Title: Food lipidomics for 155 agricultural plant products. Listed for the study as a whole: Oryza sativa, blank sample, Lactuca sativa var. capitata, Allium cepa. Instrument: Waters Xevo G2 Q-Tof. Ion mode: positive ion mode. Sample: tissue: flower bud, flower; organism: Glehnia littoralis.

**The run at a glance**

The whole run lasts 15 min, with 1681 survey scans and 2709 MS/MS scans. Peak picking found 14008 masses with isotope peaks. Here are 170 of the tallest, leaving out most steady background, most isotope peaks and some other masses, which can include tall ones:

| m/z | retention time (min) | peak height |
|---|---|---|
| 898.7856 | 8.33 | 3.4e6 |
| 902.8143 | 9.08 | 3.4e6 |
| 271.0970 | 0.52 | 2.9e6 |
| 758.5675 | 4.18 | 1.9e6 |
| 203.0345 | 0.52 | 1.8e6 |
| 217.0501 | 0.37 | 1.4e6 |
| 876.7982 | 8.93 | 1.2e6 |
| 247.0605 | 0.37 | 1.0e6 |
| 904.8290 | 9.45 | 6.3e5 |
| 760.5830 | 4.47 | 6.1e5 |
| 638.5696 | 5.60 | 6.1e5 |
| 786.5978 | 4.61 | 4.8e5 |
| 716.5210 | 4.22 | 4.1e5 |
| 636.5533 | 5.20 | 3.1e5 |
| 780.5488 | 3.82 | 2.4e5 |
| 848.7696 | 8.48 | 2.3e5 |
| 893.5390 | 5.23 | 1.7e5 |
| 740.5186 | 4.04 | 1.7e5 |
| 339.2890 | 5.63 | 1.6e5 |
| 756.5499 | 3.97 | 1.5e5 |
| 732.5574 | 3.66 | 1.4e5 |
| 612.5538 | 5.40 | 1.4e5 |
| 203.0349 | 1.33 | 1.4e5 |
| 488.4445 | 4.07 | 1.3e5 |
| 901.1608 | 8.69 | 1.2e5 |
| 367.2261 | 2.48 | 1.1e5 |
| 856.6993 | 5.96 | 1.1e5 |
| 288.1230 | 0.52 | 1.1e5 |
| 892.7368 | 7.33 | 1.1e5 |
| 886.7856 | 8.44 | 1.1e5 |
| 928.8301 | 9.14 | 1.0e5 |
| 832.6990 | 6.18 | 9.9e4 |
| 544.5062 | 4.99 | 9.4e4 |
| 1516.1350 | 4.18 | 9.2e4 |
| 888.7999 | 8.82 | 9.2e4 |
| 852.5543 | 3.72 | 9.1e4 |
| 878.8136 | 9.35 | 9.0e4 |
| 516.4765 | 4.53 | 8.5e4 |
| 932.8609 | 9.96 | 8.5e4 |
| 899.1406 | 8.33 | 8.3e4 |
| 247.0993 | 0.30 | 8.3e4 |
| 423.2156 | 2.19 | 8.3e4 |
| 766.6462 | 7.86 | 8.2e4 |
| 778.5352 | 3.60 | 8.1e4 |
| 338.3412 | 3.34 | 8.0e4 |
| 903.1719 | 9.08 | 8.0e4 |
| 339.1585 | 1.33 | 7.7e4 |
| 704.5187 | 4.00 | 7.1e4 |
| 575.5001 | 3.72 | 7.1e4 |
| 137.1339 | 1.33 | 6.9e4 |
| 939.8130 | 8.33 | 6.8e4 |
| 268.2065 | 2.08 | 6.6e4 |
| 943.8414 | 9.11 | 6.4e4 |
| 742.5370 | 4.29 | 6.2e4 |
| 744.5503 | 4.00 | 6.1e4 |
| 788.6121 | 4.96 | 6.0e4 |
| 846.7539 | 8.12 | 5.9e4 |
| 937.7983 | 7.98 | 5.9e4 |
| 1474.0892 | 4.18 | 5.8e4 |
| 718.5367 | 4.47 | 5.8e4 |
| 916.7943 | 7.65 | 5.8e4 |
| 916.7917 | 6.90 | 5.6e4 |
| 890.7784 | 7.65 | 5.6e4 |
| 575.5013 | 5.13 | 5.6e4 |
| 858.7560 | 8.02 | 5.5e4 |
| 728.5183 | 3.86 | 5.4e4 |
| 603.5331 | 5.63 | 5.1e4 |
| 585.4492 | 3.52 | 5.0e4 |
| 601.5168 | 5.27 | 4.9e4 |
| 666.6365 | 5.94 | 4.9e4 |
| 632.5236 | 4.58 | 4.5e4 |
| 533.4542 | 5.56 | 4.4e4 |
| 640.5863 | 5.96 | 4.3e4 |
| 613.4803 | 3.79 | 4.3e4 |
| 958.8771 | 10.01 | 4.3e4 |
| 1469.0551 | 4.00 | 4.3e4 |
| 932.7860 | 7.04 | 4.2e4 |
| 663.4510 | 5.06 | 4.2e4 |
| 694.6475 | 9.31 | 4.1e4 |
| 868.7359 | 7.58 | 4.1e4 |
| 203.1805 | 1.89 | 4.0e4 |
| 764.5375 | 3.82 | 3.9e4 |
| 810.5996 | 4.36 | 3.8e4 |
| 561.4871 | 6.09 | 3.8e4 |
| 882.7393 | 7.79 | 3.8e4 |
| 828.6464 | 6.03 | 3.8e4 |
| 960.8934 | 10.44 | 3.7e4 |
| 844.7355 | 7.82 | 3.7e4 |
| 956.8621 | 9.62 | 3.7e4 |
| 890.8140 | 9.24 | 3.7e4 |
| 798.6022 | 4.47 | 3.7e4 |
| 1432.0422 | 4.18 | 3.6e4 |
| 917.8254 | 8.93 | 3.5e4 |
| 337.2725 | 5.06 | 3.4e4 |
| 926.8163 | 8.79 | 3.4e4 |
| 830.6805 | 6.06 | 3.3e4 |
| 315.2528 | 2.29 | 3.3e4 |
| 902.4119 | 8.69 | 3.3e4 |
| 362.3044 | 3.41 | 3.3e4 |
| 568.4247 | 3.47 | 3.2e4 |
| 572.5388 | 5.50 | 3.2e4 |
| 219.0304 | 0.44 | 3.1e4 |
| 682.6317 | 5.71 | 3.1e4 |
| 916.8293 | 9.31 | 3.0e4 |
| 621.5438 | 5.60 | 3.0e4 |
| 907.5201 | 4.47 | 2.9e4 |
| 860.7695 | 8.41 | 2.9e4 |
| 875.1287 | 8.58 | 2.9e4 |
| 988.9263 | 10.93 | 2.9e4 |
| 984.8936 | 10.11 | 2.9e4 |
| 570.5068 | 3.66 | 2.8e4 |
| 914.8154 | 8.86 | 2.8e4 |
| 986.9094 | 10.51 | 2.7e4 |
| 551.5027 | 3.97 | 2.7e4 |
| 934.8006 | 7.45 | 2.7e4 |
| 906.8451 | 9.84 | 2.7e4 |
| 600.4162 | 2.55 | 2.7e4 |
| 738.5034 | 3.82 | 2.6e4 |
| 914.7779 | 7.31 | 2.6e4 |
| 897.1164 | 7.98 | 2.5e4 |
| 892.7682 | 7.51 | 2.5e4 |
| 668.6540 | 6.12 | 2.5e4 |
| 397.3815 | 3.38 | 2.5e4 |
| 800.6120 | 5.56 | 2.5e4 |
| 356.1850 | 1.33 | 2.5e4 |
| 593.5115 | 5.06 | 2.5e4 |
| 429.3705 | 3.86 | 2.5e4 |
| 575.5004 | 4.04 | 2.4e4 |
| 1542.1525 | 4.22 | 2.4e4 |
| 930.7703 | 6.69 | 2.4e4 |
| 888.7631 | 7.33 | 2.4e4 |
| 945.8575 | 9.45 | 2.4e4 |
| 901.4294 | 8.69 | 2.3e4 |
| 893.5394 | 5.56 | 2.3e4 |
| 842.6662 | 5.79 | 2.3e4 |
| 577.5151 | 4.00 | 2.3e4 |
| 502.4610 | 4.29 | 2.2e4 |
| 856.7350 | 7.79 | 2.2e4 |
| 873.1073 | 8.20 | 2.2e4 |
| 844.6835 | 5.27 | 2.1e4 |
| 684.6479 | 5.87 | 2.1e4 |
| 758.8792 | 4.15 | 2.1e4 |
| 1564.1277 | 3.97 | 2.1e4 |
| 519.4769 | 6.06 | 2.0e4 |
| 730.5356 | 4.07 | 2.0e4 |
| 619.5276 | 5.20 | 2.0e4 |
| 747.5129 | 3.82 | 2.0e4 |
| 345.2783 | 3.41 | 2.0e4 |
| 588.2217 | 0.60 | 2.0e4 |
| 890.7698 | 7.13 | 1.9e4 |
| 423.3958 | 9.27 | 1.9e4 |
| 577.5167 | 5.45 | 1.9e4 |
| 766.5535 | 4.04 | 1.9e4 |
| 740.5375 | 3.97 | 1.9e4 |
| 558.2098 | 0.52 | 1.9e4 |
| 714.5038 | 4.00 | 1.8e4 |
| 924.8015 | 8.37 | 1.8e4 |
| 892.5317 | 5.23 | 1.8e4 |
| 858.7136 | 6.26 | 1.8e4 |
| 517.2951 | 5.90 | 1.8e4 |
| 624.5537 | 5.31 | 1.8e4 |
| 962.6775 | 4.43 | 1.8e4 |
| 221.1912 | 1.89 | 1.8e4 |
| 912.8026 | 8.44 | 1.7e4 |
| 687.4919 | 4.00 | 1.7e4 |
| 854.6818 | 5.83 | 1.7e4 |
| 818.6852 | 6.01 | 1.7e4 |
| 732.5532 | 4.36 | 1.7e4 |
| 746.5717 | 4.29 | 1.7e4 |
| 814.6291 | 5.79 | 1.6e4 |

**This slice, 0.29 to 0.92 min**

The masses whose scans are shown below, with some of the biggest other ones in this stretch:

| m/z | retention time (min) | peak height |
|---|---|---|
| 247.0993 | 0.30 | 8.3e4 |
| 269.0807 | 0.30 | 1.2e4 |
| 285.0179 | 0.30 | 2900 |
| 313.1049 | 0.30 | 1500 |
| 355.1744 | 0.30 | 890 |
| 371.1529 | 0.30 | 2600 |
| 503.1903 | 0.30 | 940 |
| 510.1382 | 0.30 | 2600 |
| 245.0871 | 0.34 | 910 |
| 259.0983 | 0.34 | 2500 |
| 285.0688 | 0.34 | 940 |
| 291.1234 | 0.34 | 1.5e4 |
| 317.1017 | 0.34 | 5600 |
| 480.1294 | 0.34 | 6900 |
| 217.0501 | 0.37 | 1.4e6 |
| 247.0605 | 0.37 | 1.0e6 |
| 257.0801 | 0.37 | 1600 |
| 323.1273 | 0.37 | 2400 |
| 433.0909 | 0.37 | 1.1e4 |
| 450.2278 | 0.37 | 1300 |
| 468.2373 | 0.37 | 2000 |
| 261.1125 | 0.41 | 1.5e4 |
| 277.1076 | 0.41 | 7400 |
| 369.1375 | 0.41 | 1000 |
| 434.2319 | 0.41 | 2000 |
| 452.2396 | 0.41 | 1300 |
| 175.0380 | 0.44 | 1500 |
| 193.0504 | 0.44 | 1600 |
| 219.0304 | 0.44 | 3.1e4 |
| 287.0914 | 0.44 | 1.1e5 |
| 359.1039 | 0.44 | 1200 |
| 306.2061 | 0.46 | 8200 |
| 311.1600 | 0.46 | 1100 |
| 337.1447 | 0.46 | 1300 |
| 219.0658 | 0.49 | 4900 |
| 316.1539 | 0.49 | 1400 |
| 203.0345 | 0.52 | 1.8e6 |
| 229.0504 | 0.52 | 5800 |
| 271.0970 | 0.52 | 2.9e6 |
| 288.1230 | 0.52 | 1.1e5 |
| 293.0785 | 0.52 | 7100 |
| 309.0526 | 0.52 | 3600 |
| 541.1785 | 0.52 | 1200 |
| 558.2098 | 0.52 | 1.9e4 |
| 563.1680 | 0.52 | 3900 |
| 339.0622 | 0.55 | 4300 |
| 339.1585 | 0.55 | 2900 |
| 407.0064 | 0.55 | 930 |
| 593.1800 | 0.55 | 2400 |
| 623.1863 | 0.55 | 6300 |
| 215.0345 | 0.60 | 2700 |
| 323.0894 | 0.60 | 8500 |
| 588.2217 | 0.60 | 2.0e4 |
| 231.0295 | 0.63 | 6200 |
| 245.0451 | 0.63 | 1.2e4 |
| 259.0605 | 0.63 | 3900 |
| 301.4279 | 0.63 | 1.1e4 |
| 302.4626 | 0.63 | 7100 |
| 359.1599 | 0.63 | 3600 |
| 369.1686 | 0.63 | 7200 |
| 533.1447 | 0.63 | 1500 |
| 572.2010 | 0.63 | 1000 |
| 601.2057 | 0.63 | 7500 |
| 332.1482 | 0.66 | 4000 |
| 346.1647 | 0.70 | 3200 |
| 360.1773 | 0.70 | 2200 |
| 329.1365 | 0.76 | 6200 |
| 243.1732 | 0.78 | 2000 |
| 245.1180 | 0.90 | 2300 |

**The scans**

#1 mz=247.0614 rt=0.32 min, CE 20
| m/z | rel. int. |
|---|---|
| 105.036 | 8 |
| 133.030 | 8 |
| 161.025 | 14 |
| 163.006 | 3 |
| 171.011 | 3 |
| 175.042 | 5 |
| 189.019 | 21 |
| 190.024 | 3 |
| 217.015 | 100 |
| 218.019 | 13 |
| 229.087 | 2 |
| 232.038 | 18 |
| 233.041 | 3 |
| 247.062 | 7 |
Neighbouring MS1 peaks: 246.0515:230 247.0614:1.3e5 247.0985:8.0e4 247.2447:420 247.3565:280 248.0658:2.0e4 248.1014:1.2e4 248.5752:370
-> C13H10O5, seen as [M+H]+. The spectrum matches Isopimpinellin, COc1c2ccoc2c(OC)c2oc(=O)ccc12 (MSI level 2).
Fragment ions: 105.036 = C7H5O+; 133.030 = C8H5O2+; 161.025 = C9H5O3+ (loss of C4H6O2); 247.062 = C13H11O5+ precursor

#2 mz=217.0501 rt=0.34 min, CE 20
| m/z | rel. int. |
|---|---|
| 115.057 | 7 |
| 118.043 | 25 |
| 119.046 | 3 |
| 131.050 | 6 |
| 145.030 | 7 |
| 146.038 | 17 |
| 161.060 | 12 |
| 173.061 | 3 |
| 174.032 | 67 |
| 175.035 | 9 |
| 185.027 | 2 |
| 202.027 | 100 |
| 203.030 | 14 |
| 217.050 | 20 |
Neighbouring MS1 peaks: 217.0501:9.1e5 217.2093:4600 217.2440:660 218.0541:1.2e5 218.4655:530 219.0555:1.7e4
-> Ion formula C12H9O4+; adduct and structure open. (p = 1.00).
Fragment ions: 131.050 = C9H7O+ (loss of C3H2O3); 145.030 = C9H5O2+ (loss of C3H4O2); 161.060 = C10H9O2+ (loss of C2O2); 217.050 = C12H9O4+ precursor

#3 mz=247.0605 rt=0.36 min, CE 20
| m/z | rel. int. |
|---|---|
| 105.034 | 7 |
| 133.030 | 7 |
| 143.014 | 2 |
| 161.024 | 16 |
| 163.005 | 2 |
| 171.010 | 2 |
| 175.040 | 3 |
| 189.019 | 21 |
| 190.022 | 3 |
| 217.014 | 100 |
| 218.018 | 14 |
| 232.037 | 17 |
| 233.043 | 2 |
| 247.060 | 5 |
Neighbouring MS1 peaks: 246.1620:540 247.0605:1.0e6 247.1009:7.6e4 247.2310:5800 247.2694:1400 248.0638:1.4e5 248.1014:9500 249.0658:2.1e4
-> Level 2: Isopimpinellin | C13H10O5 | [M+H]+ | COc1c2ccoc2c(OC)c2oc(=O)ccc12.
Fragment ions: 105.034 = C7H5O+; 133.030 = C8H5O2+; 161.024 = C9H5O3+ (loss of C4H6O2); 247.060 = C13H11O5+ precursor

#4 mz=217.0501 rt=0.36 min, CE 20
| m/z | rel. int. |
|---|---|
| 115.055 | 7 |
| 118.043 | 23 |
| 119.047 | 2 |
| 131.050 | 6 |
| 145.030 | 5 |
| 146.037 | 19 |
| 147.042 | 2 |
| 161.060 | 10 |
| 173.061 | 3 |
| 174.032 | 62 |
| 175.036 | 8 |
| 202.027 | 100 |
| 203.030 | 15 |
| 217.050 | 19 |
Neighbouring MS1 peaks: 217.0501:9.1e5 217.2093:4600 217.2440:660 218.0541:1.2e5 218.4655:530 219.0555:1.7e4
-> Ion formula C12H9O4+; adduct and structure open. (p = 1.00).
Fragment ions: 115.055 = C9H7+; 131.050 = C9H7O+ (loss of C3H2O3); 145.030 = C9H5O2+ (loss of C3H4O2); 161.060 = C10H9O2+ (loss of C2O2); 217.050 = C12H9O4+ precursor

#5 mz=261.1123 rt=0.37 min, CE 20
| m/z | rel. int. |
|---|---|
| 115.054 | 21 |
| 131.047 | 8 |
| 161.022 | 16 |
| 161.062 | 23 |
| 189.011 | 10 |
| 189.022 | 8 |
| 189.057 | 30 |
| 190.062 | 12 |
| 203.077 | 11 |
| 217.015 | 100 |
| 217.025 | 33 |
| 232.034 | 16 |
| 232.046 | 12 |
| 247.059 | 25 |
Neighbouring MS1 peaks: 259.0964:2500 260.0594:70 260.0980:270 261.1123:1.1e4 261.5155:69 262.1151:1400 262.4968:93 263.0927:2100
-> Tentative composition C15H17O4+. Some main peaks are unassigned, so the spectrum may be mixed.

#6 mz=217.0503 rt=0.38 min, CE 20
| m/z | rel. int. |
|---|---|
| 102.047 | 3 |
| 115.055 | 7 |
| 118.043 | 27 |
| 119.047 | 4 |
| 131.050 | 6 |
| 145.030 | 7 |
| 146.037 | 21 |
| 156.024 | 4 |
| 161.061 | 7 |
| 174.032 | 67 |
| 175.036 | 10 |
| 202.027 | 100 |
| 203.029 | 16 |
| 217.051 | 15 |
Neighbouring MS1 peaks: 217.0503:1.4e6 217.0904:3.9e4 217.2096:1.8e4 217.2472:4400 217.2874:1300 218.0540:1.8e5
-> Level 2: Bergapten | C12H8O4 | [M+H]+ | COc1c2ccoc2cc2oc(=O)ccc12 Could also be methoxsalen (COc1c2occc2cc2ccc(=O)oc12).
Fragment ions: 115.055 = C9H7+; 131.050 = C9H7O+ (loss of C3H2O3); 145.030 = C9H5O2+ (loss of C3H4O2); 217.051 = C12H9O4+ precursor

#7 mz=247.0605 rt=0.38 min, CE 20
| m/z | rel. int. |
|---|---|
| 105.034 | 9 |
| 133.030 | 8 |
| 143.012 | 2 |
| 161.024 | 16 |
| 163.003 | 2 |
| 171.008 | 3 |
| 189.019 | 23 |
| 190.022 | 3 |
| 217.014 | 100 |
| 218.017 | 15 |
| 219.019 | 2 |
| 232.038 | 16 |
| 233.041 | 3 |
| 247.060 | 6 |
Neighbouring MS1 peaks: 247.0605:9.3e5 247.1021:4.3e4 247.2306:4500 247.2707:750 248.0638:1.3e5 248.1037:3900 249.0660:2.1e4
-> Putatively Isopimpinellin (C13H10O5, [M+H]+): COc1c2ccoc2c(OC)c2oc(=O)ccc12.
Fragment ions: 105.034 = C7H5O+; 133.030 = C8H5O2+; 161.024 = C9H5O3+ (loss of C4H6O2); 247.060 = C13H11O5+ precursor

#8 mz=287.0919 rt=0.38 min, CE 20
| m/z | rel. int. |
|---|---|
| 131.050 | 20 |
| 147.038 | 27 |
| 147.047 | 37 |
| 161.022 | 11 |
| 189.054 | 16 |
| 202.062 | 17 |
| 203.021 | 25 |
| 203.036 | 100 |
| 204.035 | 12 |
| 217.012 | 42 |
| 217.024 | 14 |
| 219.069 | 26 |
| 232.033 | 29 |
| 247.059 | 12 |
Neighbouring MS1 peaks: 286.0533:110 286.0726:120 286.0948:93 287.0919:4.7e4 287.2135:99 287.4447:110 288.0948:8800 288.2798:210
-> Tentative composition C16H15O5+.

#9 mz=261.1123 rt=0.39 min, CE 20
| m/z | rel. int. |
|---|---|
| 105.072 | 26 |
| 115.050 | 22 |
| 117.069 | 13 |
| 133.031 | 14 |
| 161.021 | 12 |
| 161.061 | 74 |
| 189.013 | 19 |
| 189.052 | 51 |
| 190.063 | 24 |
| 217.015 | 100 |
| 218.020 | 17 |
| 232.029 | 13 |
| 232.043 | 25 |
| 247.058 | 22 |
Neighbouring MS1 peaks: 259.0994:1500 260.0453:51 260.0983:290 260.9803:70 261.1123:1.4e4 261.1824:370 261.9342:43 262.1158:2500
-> Tentative composition C15H17O4+. Some main peaks are unassigned, so the spectrum may be mixed.

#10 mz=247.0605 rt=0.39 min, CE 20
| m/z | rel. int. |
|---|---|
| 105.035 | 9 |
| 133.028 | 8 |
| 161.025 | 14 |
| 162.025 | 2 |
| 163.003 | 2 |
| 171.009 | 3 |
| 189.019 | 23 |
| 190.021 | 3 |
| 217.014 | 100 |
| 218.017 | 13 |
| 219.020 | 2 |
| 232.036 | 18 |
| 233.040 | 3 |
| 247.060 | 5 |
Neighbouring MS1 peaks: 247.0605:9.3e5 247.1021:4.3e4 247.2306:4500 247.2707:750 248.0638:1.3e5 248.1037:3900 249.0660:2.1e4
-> C13H10O5, seen as [M+H]+. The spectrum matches Isopimpinellin, COc1c2ccoc2c(OC)c2oc(=O)ccc12 (MSI level 2).
Fragment ions: 105.035 = C7H5O+; 133.028 = C8H5O2+; 161.025 = C9H5O3+ (loss of C4H6O2); 247.060 = C13H11O5+ precursor

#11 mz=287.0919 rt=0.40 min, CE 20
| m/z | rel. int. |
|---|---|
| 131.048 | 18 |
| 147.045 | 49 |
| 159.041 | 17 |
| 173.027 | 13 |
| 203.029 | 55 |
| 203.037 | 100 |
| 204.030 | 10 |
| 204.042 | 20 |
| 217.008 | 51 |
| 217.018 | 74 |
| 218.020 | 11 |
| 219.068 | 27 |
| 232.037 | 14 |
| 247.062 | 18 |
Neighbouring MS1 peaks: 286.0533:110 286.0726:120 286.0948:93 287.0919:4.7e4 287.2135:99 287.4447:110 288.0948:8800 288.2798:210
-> Tentative composition C16H15O5+. Some main peaks are unassigned, so the spectrum may be mixed.

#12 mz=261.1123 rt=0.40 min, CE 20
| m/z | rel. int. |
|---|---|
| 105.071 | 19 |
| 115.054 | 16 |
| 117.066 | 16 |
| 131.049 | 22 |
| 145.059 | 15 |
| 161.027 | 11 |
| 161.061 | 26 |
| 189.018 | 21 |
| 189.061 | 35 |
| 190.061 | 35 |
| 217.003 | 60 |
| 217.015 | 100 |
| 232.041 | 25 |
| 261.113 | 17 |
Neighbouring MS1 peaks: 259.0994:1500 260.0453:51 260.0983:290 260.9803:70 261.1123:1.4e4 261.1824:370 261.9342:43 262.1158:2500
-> Tentative composition C15H17O4+. A better scan would help confirm this. Some main peaks are unassigned, so the spectrum may be mixed.

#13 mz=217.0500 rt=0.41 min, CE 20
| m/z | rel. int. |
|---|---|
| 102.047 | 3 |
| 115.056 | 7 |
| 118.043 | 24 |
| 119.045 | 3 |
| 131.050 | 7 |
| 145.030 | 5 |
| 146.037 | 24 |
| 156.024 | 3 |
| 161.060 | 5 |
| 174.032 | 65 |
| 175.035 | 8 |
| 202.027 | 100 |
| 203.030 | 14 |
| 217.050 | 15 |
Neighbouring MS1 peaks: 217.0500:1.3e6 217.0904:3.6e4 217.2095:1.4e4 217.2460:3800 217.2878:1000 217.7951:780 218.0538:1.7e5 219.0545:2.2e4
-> Putatively Bergapten (C12H8O4, [M+H]+): COc1c2ccoc2cc2oc(=O)ccc12.
Fragment ions: 115.056 = C9H7+; 131.050 = C9H7O+ (loss of C3H2O3); 145.030 = C9H5O2+ (loss of C3H4O2); 217.050 = C12H9O4+ precursor

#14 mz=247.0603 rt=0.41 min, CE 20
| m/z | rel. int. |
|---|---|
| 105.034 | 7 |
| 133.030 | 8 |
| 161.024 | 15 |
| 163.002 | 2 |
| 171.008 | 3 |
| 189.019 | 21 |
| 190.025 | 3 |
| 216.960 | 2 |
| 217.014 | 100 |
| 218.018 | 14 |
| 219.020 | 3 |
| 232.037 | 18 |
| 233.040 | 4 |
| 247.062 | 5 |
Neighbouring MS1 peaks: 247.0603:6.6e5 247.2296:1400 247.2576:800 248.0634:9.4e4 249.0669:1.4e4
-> [M+H]+, C13H10O5, COc1c2ccoc2c(OC)c2oc(=O)ccc12, Isopimpinellin [level 2].
Fragment ions: 105.034 = C7H5O+; 133.030 = C8H5O2+; 161.024 = C9H5O3+ (loss of C4H6O2); 247.062 = C13H11O5+ precursor

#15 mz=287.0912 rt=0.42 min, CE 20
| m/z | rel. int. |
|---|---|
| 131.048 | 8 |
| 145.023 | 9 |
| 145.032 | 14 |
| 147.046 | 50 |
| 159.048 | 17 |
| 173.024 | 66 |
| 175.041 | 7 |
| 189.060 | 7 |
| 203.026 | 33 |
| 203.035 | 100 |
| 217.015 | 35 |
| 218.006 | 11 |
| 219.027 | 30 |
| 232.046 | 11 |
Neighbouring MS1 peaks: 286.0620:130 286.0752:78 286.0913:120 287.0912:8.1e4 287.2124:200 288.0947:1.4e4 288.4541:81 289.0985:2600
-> Ion C16H15O5+, likely [M+H]+ of C16H14O5; structure open. (p = 0.80).
Fragment ions: 131.048 = C9H7O+; 147.046 = C9H7O2+; 175.041 = C10H7O3+; 203.035 = C11H7O4+ (loss of C5H8O)

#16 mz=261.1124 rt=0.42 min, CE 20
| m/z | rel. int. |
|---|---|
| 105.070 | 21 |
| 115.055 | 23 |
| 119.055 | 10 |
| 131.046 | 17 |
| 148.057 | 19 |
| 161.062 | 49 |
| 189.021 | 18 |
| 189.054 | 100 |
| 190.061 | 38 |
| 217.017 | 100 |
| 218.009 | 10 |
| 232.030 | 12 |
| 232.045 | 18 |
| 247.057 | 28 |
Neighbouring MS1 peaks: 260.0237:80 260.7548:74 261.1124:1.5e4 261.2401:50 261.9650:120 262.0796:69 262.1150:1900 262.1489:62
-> Tentative composition C15H17O4+.

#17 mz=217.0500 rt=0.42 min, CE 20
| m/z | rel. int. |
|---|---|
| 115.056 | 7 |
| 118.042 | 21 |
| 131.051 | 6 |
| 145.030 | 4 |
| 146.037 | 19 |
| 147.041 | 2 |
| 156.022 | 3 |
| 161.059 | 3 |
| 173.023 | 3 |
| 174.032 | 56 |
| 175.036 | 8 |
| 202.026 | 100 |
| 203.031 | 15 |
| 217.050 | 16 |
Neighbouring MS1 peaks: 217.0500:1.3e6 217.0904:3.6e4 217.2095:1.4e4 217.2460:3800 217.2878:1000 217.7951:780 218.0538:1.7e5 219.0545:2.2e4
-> Putatively Bergapten (C12H8O4, [M+H]+): COc1c2ccoc2cc2oc(=O)ccc12 Stereochemistry is not determined.
Fragment ions: 115.056 = C9H7+; 131.051 = C9H7O+ (loss of C3H2O3); 145.030 = C9H5O2+ (loss of C3H4O2); 217.050 = C12H9O4+ precursor

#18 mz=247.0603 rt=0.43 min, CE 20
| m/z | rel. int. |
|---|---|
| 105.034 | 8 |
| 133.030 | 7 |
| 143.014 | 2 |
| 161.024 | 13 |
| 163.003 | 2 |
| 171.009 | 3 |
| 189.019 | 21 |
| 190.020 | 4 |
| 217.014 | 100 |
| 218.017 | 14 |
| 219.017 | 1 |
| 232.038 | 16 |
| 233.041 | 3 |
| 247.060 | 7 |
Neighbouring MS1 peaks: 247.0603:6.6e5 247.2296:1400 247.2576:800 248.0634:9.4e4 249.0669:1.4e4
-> Neutral formula C13H10O5 ([M+H]+); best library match Isopimpinellin, SMILES c1cc2c(OC)c3ccc(=O)oc3c(OC)c2o1.
Fragment ions: 105.034 = C7H5O+; 133.030 = C8H5O2+; 161.024 = C9H5O3+ (loss of C4H6O2); 247.060 = C13H11O5+ precursor

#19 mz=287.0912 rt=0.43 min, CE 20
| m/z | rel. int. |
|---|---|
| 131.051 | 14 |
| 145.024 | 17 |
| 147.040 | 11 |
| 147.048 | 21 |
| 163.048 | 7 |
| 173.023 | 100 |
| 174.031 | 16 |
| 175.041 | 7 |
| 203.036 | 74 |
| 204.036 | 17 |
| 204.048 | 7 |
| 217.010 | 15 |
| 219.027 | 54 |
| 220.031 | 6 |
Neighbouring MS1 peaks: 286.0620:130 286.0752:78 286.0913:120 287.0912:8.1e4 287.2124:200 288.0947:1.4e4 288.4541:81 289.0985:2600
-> Ion C16H15O5+, likely [M+H]+ of C16H14O5; structure open. (p = 0.82).
Fragment ions: 131.051 = C9H7O+; 175.041 = C10H7O3+; 203.036 = C11H7O4+ (loss of C5H8O)
Candidates for C16H14O5 [M+H]+, with the chance of each: Heraclenin, CC1(C)OC1COc1c2occc2cc2ccc(=O)oc12: 0.14; HY-N3480, C=C(C)C(O)COc1c2occc2cc2ccc(=O)oc12: 0.08; Pabulenol, C=C(C)C(O)COc1c2ccoc2cc2oc(=O)ccc12: 0.07; 9-(2-hydroxy-3-methylbut-2-enoxy)furo[3,2-g]chromen-7-one, CC(C)=C(O)COc1c2occc2cc2ccc(=O)oc12: 0.04; other: 0.67

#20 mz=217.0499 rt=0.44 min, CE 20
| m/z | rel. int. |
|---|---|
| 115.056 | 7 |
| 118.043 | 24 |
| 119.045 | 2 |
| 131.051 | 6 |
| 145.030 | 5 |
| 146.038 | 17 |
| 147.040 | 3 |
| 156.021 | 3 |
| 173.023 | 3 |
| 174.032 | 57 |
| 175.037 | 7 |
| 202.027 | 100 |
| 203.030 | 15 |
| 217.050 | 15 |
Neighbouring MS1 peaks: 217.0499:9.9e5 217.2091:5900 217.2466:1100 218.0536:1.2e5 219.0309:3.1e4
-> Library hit: Bergapten; C12H8O4; [M+H]+; COc1c2ccoc2cc2oc(=O)ccc12.
Fragment ions: 115.056 = C9H7+; 131.051 = C9H7O+ (loss of C3H2O3); 145.030 = C9H5O2+ (loss of C3H4O2); 217.050 = C12H9O4+ precursor

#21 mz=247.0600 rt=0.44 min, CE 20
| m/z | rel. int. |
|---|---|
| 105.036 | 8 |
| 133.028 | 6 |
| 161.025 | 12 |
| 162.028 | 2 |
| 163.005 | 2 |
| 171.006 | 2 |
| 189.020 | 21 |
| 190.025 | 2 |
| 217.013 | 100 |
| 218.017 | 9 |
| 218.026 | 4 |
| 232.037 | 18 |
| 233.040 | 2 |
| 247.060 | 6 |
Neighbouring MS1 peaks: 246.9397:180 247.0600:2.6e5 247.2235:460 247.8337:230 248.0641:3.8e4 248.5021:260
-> Level 2: Isopimpinellin | C13H10O5 | [M+H]+ | COc1c2ccoc2c(OC)c2oc(=O)ccc12.
Fragment ions: 133.028 = C8H5O2+; 161.025 = C9H5O3+ (loss of C4H6O2); 247.060 = C13H11O5+ precursor

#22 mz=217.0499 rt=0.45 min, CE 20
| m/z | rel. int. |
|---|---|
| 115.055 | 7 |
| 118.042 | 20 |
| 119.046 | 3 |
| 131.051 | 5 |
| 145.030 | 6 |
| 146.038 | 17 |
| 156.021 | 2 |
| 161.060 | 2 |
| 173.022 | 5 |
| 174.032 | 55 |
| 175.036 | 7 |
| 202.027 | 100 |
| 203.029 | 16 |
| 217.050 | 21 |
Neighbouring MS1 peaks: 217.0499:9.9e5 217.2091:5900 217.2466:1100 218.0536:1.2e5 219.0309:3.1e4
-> Putatively Bergapten (C12H8O4, [M+H]+): COc1c2ccoc2cc2oc(=O)ccc12.
Fragment ions: 115.055 = C9H7+; 145.030 = C9H5O2+ (loss of C3H4O2); 217.050 = C12H9O4+ precursor

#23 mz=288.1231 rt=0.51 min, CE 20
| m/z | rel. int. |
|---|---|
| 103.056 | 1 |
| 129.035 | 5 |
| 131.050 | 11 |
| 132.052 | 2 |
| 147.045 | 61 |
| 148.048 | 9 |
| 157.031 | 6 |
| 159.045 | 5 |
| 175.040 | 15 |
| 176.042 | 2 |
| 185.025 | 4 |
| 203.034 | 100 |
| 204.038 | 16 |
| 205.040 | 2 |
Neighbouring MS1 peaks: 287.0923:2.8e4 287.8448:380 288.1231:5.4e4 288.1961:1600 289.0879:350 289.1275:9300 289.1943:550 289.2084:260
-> [M+NH4]+ of C16H14O4; best candidate, uncertain: Imperatorin, CC(C)=CCOc1c2occc2cc2ccc(=O)oc12. (p = 0.63).
Fragment ions: 129.035 = C9H5O+; 131.050 = C9H7O+; 147.045 = C9H7O2+; 159.045 = C10H7O2+; 175.040 = C10H7O3+; 203.034 = C11H7O4+ (loss of C5H11N)
Candidates for C16H14O4 [M+NH4]+, with the chance of each: Imperatorin, CC(C)=CCOc1c2occc2cc2ccc(=O)oc12: 0.63; 9-(2-methylbut-3-en-2-yloxy)furo[3,2-g]chromen-7-one, C=CC(C)(C)Oc1c2occc2cc2ccc(=O)oc12: 0.11; isoimperatorin, CC(C)=CCOc1c2ccoc2cc2oc(=O)ccc12: 0.07; Lanatin, CC(C)=CCOc1cc2occc2c2oc(=O)ccc12: 0.06; other: 0.13

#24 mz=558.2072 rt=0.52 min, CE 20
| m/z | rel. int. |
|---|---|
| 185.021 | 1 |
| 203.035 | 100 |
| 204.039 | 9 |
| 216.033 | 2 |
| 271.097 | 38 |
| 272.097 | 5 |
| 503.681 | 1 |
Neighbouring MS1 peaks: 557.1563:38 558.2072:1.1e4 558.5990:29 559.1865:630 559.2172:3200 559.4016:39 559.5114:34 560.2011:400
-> Comes out with scan 23, and together they fit one molecule, C16H14O4, as [M+NH4]+ there and [2M+NH4]+ here. [2M+NH4]+ of C16H14O4; best candidate, uncertain: Imperatorin, CC(C)=CCOc1c2occc2cc2ccc(=O)oc12. Another ion of the same compound would help confirm this. (p = 0.59).
Fragment ions: 203.035 = C11H7O4+; 271.097 = C16H15O4+

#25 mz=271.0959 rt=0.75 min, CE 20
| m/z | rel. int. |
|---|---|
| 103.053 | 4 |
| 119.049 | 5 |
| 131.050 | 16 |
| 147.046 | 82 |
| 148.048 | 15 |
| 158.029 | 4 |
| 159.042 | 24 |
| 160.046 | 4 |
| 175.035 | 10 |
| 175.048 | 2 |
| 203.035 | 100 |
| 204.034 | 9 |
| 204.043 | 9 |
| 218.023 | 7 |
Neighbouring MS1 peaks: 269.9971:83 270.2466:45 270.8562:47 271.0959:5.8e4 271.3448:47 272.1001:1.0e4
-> This mass peaks at the same time as that of scan 23, and together they fit one molecule, C16H14O4, as [M+NH4]+ there and [M+H]+ here. The ion is then C16H15O4+.
Fragment ions: 103.053 = C8H7+; 119.049 = C8H7O+; 131.050 = C9H7O+; 147.046 = C9H7O2+; 203.035 = C11H7O4+ (loss of C5H8)

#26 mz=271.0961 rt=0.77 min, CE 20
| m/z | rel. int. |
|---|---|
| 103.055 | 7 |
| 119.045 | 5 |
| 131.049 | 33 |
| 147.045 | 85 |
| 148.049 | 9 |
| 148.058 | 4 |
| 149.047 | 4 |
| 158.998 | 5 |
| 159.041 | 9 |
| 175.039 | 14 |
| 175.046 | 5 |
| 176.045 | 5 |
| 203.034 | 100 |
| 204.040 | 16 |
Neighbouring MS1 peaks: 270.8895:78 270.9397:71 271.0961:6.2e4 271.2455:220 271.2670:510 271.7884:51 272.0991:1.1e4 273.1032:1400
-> This mass peaks at the same time as that of scan 23, and the two masses fit one molecule, C16H14O4, as [M+NH4]+ there and [M+H]+ here. So this ion is probably C16H15O4+.
Fragment ions: 103.055 = C8H7+; 131.049 = C9H7O+; 147.045 = C9H7O2+; 175.039 = C10H7O3+ (loss of C6H8O); 203.034 = C11H7O4+ (loss of C5H8)

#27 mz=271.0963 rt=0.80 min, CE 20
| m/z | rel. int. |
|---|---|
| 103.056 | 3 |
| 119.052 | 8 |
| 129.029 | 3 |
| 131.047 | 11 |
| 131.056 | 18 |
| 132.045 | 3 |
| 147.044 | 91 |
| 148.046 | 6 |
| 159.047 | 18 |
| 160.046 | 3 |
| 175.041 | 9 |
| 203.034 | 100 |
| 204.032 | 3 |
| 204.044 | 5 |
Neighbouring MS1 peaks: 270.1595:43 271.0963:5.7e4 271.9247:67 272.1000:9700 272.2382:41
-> This mass peaks at the same time as that of scan 23, and together they fit one molecule, C16H14O4, as [M+NH4]+ there and [M+H]+ here. Going by this scan only: C16H14O4, seen as [M+H]+. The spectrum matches isoimperatorin, o1ccc2c(OCC=C(C)C)c3ccc(=O)oc3cc12 (MSI level 2). Alternative with the same formula: Imperatorin (CC(C)=CCOc1c2occc2cc2ccc(=O)oc12).
Fragment ions: 103.056 = C8H7+; 147.044 = C9H7O2+; 175.041 = C10H7O3+ (loss of C6H8O); 203.034 = C11H7O4+ (loss of C5H8)

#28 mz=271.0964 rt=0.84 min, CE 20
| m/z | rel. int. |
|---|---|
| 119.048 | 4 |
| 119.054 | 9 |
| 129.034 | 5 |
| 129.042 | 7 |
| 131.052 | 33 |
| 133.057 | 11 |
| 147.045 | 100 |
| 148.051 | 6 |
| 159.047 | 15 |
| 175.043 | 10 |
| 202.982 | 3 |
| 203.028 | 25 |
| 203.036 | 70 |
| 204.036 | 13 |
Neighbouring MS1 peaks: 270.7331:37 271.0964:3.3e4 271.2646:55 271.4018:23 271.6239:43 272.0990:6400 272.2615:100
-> This mass peaks at the same time as that of scan 23, and together they fit one molecule, C16H14O4, as [M+NH4]+ there and [M+H]+ here. The ion is then C16H15O4+.
Fragment ions: 129.034 = C9H5O+; 147.045 = C9H7O2+; 203.036 = C11H7O4+ (loss of C5H8)

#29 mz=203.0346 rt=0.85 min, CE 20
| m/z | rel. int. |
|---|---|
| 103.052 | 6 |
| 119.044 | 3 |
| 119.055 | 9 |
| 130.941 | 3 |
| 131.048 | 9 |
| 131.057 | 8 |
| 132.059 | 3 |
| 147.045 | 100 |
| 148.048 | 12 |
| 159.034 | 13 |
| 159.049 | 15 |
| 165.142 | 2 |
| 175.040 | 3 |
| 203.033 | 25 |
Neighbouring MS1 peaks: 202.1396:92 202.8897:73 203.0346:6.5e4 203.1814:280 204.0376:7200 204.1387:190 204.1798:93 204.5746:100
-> Appears at about the same time as scan 27, which has this ion among its fragments, so it may be a piece formed before the scan. From this scan alone: Ion formula C11H7O4+; adduct and structure open. May be an in-source fragment. (p = 1.00).
Fragment ions: 147.045 = C9H7O2+ (loss of C2O2); 203.033 = C11H7O4+ precursor

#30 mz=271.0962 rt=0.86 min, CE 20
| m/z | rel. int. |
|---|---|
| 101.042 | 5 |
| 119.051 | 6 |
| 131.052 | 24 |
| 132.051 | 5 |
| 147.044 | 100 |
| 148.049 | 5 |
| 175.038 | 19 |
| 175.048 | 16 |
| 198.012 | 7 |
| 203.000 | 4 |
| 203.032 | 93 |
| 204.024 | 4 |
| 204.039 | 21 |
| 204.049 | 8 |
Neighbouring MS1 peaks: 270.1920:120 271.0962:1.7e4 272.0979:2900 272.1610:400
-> This mass peaks at the same time as that of scan 23, and the two masses fit one molecule, C16H14O4, as [M+NH4]+ there and [M+H]+ here. That would make the ion C16H15O4+.

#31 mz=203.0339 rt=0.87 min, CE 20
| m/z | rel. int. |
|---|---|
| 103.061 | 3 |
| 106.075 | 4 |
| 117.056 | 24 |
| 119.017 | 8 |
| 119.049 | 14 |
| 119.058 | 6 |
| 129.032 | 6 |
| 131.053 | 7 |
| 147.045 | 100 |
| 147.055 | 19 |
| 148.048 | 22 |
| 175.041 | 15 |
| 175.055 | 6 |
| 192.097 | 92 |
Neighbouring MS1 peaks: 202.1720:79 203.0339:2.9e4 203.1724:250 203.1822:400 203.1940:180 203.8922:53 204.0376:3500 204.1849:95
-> Appears at about the same time as scan 27, whose fragments include this mass, so it may be a piece broken off in the ion source. From this scan alone: Ion formula C11H7O4+; adduct and structure open. May be an in-source fragment. Some main peaks are unassigned, so the spectrum may be mixed.

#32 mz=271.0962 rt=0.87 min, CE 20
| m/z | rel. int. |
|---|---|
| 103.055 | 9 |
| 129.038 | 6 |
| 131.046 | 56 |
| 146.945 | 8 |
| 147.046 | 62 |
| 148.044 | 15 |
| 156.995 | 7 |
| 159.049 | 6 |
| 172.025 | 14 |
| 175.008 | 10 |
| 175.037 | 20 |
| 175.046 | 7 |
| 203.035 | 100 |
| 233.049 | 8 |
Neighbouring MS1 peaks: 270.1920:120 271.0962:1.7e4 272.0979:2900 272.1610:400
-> This mass peaks at the same time as that of scan 23, and the two masses fit one molecule, C16H14O4, as [M+NH4]+ there and [M+H]+ here. That would make the ion C16H15O4+.

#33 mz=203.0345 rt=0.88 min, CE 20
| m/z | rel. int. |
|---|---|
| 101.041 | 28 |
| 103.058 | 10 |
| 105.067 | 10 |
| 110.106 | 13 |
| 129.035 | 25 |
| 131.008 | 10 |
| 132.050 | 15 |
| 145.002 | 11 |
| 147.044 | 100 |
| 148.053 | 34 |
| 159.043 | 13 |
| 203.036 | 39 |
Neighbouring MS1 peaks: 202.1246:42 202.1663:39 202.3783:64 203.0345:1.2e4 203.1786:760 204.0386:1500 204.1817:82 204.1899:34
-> Elutes with scan 27, which has this ion among its fragments, so it may be a piece broken off in the ion source. From this scan alone: Ion formula C11H7O4+; adduct and structure open. May be an in-source fragment. (p = 0.99).
Fragment ions: 129.035 = C9H5O+ (loss of C2H2O3); 147.044 = C9H7O2+ (loss of C2O2); 203.036 = C11H7O4+ precursor

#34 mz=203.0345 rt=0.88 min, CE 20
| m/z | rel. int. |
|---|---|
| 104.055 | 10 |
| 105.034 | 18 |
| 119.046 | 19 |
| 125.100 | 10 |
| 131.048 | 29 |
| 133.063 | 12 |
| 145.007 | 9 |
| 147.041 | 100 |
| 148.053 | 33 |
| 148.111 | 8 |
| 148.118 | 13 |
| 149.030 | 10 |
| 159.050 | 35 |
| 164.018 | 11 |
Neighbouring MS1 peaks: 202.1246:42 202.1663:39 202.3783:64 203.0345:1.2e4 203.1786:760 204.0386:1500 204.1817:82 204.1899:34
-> Comes out with scan 27, whose fragments include this mass, so it may be a piece formed before the scan. Going by this scan only: Tentative composition C11H7O4+. May be an in-source fragment. Some main peaks are unassigned, so the spectrum may be mixed.

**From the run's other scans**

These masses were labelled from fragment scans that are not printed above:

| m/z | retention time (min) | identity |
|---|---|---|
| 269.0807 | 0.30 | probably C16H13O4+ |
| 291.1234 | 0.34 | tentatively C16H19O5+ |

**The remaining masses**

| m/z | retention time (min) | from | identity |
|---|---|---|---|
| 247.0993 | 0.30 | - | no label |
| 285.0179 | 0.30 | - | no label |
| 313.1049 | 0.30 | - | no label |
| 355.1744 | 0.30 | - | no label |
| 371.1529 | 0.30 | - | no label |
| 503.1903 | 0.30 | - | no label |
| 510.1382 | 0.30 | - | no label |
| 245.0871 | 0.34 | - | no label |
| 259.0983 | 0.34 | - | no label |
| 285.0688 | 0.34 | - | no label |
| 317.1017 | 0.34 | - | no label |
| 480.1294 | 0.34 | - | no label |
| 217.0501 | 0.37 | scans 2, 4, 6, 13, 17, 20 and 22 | putatively Bergapten or an isomer, C12H8O4 [M+H]+ |
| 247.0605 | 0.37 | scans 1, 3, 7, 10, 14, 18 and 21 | putatively Isopimpinellin, C13H10O5 [M+H]+ |
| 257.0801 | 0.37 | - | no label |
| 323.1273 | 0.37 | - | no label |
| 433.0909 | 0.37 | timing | probably [2M+H]+ of the molecule that gives 217.0501 (putatively Bergapten or an isomer) |
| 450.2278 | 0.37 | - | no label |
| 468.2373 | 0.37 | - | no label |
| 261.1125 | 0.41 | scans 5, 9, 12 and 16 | tentatively C15H17O4+ (the spectrum may be mixed) |
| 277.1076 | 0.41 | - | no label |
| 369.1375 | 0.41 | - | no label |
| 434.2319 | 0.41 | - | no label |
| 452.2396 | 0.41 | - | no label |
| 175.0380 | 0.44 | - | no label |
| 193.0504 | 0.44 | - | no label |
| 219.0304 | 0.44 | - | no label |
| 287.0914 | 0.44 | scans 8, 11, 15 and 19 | probably C16H14O5 [M+H]+ |
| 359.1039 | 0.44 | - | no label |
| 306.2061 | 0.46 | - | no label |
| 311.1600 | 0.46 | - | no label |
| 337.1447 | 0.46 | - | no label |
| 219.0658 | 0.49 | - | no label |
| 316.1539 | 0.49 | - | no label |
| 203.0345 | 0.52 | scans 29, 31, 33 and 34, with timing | C11H7O4+, probably an in-source fragment of the molecule that gives 271.0970 (putatively isoimperatorin or an isomer) |
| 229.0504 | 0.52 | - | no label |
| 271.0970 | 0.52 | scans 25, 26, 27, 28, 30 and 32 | putatively isoimperatorin or an isomer, C16H14O4 [M+H]+ |
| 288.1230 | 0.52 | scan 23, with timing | tentatively Imperatorin, C16H14O4 [M+NH4]+, though it may just be [M+NH4]+ of the molecule that gives 271.0970 (putatively isoimperatorin or an isomer) |
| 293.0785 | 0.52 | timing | probably [M+Na]+ of the molecule that gives 271.0970 (putatively isoimperatorin or an isomer) |
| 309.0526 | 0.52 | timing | probably [M+K]+ of the molecule that gives 271.0970 (putatively isoimperatorin or an isomer) |
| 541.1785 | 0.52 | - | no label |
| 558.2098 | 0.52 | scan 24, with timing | tentatively Imperatorin, C16H14O4 [2M+NH4]+, though it may just be [2M+NH4]+ of the molecule that gives 271.0970 (putatively isoimperatorin or an isomer) |
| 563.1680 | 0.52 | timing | probably [2M+Na]+ of the molecule that gives 271.0970 (putatively isoimperatorin or an isomer) |
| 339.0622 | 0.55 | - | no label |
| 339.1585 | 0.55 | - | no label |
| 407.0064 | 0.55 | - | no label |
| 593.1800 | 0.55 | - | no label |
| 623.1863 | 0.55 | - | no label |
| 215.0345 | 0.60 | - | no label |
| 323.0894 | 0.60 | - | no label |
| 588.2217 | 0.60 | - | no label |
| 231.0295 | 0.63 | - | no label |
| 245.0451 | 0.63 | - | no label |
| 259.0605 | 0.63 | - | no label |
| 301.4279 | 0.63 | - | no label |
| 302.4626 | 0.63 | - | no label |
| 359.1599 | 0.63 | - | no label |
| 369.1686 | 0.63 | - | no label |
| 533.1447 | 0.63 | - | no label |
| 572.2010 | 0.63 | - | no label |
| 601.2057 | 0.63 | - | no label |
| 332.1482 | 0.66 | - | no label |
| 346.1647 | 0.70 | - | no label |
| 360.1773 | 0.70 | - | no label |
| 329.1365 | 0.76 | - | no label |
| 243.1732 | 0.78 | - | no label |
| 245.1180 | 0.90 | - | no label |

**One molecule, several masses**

- At 0.37 min, 2 masses probably come from one molecule, putatively Bergapten or an isomer (C12H8O4): 217.0501 [M+H]+ and 433.0909 [2M+H]+.
- At 0.52 min, 5 masses probably come from one molecule, putatively isoimperatorin or an isomer (C16H14O4): 271.0970 [M+H]+, 293.0785 [M+Na]+, 309.0526 [M+K]+, 563.1680 [2M+Na]+ and 203.0345 fragment.